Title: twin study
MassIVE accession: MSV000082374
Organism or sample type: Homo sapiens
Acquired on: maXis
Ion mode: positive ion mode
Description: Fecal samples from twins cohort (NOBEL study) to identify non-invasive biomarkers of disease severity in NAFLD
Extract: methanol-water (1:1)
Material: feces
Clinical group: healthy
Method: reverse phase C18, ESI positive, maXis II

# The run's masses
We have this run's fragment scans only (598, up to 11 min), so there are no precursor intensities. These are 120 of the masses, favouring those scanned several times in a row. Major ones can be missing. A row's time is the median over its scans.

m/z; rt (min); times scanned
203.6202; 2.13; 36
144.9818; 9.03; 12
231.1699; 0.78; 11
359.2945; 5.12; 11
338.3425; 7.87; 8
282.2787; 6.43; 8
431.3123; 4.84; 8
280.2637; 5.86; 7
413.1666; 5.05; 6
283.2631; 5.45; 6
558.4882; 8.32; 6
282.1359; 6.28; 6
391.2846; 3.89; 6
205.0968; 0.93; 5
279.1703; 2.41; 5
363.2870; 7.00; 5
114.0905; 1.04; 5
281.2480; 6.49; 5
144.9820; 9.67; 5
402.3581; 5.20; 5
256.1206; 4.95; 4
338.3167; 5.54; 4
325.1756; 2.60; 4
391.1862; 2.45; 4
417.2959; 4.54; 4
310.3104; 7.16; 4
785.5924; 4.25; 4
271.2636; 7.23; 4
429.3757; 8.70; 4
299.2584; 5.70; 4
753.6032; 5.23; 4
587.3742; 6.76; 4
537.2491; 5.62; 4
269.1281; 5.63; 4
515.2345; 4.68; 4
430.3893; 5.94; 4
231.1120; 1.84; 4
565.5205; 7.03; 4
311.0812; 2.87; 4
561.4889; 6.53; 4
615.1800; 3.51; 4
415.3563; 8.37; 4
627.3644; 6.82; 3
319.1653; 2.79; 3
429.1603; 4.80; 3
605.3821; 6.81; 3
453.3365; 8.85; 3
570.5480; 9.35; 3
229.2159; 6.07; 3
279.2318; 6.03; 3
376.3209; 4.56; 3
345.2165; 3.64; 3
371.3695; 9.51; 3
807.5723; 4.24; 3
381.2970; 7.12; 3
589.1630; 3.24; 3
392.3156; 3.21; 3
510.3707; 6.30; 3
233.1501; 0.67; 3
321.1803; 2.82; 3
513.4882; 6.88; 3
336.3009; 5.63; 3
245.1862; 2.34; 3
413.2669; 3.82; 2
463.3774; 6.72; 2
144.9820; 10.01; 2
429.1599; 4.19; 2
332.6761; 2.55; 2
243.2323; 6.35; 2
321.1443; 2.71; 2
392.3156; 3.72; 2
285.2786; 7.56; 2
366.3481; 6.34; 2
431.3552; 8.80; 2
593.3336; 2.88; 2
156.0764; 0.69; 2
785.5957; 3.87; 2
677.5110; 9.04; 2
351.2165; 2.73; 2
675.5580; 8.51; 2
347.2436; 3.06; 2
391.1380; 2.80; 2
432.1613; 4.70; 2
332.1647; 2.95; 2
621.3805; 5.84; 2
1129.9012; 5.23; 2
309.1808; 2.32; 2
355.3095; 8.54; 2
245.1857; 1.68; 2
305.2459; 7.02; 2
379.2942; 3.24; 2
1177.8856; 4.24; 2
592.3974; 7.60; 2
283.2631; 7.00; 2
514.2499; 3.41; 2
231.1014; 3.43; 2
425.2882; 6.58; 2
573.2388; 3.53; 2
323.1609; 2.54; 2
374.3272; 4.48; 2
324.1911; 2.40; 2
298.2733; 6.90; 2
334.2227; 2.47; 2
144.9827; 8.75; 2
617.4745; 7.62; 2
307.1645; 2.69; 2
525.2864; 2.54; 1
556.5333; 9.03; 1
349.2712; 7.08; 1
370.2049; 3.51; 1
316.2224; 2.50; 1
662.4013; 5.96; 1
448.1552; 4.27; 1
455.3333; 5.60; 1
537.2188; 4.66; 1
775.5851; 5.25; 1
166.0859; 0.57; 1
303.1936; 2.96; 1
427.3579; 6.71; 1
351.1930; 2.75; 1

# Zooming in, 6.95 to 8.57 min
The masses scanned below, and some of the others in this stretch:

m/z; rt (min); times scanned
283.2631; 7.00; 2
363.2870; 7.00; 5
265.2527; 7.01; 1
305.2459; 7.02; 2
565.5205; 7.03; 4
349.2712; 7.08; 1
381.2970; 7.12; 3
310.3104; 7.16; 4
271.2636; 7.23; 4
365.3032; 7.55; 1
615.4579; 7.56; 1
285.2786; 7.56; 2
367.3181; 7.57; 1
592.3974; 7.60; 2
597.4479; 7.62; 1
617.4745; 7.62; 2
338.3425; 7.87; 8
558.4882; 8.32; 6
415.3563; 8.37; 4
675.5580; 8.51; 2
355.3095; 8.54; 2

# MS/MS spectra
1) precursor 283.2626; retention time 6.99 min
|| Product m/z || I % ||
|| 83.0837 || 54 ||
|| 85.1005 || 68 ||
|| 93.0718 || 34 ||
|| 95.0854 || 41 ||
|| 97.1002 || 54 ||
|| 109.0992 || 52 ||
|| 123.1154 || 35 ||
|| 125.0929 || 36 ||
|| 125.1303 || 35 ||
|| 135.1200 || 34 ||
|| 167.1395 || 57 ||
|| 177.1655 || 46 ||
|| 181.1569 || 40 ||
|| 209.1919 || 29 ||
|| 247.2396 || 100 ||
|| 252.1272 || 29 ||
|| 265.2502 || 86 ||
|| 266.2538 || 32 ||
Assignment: Composition C18H35O2+; not identified further. A better scan would help confirm this. Some main peaks are unassigned, so the spectrum may be mixed.

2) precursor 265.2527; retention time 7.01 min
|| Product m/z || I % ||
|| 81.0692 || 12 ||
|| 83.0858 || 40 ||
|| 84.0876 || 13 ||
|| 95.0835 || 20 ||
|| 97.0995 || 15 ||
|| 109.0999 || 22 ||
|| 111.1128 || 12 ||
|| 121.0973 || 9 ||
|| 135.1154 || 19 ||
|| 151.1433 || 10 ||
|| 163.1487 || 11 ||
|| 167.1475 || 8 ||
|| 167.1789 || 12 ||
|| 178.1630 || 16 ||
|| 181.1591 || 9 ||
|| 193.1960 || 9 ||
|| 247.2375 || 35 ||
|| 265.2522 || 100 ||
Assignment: Composition C18H33O+; not identified further. Possibly formed in the source.

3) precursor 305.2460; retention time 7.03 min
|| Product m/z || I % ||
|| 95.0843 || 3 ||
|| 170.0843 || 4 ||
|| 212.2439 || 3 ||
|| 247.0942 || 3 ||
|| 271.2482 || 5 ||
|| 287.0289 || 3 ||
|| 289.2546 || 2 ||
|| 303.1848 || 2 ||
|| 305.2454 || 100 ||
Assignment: Ion formula probably C18H34NaO2+. A better scan would help confirm this.

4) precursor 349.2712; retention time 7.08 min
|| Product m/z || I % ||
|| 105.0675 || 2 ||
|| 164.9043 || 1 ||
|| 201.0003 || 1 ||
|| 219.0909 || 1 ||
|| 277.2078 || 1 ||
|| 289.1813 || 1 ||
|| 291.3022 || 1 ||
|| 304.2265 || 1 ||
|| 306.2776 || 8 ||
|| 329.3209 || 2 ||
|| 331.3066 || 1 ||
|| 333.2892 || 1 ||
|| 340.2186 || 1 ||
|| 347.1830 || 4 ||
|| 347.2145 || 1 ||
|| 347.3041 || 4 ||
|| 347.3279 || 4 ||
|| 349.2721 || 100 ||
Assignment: Ion formula probably C20H38NaO3+. This ion alone may not settle the call.

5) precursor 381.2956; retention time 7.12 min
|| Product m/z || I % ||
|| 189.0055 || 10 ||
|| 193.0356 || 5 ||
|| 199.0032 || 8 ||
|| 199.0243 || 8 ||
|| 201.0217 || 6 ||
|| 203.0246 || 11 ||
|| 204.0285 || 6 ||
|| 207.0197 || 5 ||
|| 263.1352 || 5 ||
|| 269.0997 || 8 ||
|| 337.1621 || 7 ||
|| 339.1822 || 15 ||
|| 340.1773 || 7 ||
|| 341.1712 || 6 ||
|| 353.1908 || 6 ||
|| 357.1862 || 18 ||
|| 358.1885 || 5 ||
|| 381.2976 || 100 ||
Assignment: Ion formula probably C21H42NaO4+. This ion alone may not settle the call.

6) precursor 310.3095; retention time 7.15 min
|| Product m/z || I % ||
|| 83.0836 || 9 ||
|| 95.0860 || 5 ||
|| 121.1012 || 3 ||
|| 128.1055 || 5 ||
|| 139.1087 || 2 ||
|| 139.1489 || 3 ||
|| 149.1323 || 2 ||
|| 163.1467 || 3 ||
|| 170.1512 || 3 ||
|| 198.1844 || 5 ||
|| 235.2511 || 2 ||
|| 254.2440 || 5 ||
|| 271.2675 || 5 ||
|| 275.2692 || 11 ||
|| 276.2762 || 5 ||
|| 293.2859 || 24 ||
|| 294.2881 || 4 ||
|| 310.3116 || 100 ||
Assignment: Ion formula probably C20H40NO+. A better scan would help confirm this.

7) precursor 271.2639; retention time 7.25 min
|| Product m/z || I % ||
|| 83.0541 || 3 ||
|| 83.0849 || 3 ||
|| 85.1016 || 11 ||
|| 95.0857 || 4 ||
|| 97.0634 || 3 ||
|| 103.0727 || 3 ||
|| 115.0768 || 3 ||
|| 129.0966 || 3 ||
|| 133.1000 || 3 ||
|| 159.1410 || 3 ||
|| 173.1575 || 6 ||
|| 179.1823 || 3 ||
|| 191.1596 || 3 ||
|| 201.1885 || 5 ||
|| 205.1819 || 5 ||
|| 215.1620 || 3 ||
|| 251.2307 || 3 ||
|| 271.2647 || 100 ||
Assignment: Low-mass fragments fit 85.1016 C6H13+, 83.0849 C6H11+.

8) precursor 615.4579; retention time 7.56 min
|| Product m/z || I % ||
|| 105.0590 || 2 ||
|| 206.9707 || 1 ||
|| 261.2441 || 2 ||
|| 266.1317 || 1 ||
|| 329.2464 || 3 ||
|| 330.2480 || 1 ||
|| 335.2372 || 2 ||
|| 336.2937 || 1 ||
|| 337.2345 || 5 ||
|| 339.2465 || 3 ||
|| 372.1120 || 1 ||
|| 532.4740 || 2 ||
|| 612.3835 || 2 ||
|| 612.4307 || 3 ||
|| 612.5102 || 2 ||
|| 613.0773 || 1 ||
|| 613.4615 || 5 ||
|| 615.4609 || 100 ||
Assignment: Ion formula probably C38H63O6+. A better scan would help confirm this.

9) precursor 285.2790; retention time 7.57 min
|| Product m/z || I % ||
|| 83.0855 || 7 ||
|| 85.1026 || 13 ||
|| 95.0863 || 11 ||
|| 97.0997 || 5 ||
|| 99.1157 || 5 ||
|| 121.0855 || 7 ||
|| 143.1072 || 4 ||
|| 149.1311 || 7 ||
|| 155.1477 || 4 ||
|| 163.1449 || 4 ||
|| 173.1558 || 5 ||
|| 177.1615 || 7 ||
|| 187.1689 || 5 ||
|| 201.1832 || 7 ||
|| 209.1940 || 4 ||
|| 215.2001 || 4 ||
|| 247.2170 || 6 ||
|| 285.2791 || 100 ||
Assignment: Composition C18H37O2+; not identified further.

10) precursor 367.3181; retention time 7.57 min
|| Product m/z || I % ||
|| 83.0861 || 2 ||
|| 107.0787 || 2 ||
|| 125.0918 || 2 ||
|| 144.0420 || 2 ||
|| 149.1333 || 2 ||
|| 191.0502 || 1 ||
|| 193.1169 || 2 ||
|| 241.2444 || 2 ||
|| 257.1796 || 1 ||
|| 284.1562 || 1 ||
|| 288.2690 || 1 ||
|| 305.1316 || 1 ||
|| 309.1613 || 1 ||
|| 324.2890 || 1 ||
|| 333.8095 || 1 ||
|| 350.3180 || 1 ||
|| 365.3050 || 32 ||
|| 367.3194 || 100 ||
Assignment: Composition C21H44NaO3+; not identified further. This ion alone may not settle the call.

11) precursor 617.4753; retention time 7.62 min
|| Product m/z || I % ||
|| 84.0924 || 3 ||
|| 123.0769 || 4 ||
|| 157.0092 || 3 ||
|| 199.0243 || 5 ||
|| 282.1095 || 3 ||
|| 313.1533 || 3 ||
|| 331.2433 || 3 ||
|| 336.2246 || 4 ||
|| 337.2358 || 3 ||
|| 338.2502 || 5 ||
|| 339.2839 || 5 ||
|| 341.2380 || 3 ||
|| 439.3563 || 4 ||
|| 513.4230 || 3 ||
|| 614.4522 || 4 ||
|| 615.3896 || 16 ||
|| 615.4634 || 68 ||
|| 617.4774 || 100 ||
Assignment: Ion formula probably C36H66NaO6+. A better scan would help confirm this.

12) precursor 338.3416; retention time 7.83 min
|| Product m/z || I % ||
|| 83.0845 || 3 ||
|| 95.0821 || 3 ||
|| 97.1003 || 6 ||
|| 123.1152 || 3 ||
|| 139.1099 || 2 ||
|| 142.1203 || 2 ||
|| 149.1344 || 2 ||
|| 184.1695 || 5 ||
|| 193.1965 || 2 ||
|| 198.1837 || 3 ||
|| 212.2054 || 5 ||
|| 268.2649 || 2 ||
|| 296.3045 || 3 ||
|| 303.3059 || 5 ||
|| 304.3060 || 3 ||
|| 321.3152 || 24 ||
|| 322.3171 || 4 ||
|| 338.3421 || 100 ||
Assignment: A weak lead: FA 22:1 amide, C22H43NO, [M+H]+. A better scan would help confirm this. (p = 0.52).
Peaks:
  83.0845 = C6H11+
  97.1003 = C7H13+
  184.1695 = C11H22NO+
  198.1837 = C12H24NO+
  321.3152 = C22H41O+ (NH3 lost)
  338.3421 = C22H44NO+ (precursor)

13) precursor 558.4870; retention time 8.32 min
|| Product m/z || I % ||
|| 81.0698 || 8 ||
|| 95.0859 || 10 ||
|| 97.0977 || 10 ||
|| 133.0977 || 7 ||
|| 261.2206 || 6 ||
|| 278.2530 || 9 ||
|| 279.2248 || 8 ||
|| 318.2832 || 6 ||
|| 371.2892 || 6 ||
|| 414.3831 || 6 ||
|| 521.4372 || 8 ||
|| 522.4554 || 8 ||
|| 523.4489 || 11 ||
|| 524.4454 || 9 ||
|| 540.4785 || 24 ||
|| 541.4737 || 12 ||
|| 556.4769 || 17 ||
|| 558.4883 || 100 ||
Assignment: Ion formula probably C36H64NO3+. A better scan would help confirm this.

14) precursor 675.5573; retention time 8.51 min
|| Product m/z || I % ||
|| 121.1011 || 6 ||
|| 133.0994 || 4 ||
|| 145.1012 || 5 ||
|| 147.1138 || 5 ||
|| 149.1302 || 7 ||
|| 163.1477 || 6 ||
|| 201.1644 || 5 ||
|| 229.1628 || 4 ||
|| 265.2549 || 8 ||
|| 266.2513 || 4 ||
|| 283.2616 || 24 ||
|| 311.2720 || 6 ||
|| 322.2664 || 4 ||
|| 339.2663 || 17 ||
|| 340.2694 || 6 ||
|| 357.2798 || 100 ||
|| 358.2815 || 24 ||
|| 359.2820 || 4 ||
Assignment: C42H75O6+; most likely C42H74O6 as [M+H]+. No structure assigned. (p = 0.86). Class: Steroids and steroid derivatives.
Peaks:
  121.1011 = C9H13+
  145.1012 = C11H13+
  163.1477 = C12H19+
  201.1644 = C15H21+
  283.2616 = C18H35O2+
  311.2720 = C23H35+
  339.2663 = C24H35O+
  357.2798 = C24H37O2+
Chance of each structure for C42H74O6 [M+H]+:
  0.08 CCCCCCC(O)CCCCCCCCCCC(=O)OC1CCC2(C)C(CCC3C2CC(O)C2(C)C(C(C)CCC(=O)O)CCC32)C1 (in silico)
  0.06 CCCCCCC(O)CCCCCCCCCCC(=O)OC1CCC2(C)C(C1)CC(O)C1C2CCC2(C)C(C(C)CCC(=O)O)CCC12 (in silico)
  0.86 none of these

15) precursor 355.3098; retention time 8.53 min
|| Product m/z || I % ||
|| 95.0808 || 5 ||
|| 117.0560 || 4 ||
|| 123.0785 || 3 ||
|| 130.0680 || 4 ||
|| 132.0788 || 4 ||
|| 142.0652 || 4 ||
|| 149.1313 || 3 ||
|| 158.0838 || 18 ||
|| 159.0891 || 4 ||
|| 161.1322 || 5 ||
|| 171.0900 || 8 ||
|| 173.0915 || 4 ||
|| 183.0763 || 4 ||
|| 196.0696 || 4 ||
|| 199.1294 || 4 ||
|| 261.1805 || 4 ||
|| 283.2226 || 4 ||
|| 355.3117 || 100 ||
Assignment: Composition C24H39N2+; not identified further. A better scan would help confirm this.

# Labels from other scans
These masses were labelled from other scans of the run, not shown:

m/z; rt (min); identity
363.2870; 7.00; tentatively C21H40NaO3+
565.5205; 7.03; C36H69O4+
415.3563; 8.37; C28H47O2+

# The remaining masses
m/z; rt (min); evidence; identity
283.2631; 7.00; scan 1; probably C18H35O2+ (the spectrum may be mixed)
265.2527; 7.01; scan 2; probably C18H33O+
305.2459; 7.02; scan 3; tentatively C18H34NaO2+
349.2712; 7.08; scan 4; tentatively C20H38NaO3+
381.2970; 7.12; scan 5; tentatively C21H42NaO4+
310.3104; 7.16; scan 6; tentatively C20H40NO+
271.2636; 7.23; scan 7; no label
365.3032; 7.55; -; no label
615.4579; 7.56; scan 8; tentatively C38H63O6+
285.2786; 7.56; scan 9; probably C18H37O2+
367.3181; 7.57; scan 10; probably C21H44NaO3+
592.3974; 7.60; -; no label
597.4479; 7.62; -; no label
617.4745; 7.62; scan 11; tentatively C36H66NaO6+
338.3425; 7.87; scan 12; tentatively FA 22:1 amide, C22H43NO [M+H]+, usually a lab contaminant
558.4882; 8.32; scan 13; tentatively C36H64NO3+
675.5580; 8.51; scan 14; probably C42H74O6 [M+H]+
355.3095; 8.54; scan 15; probably C24H39N2+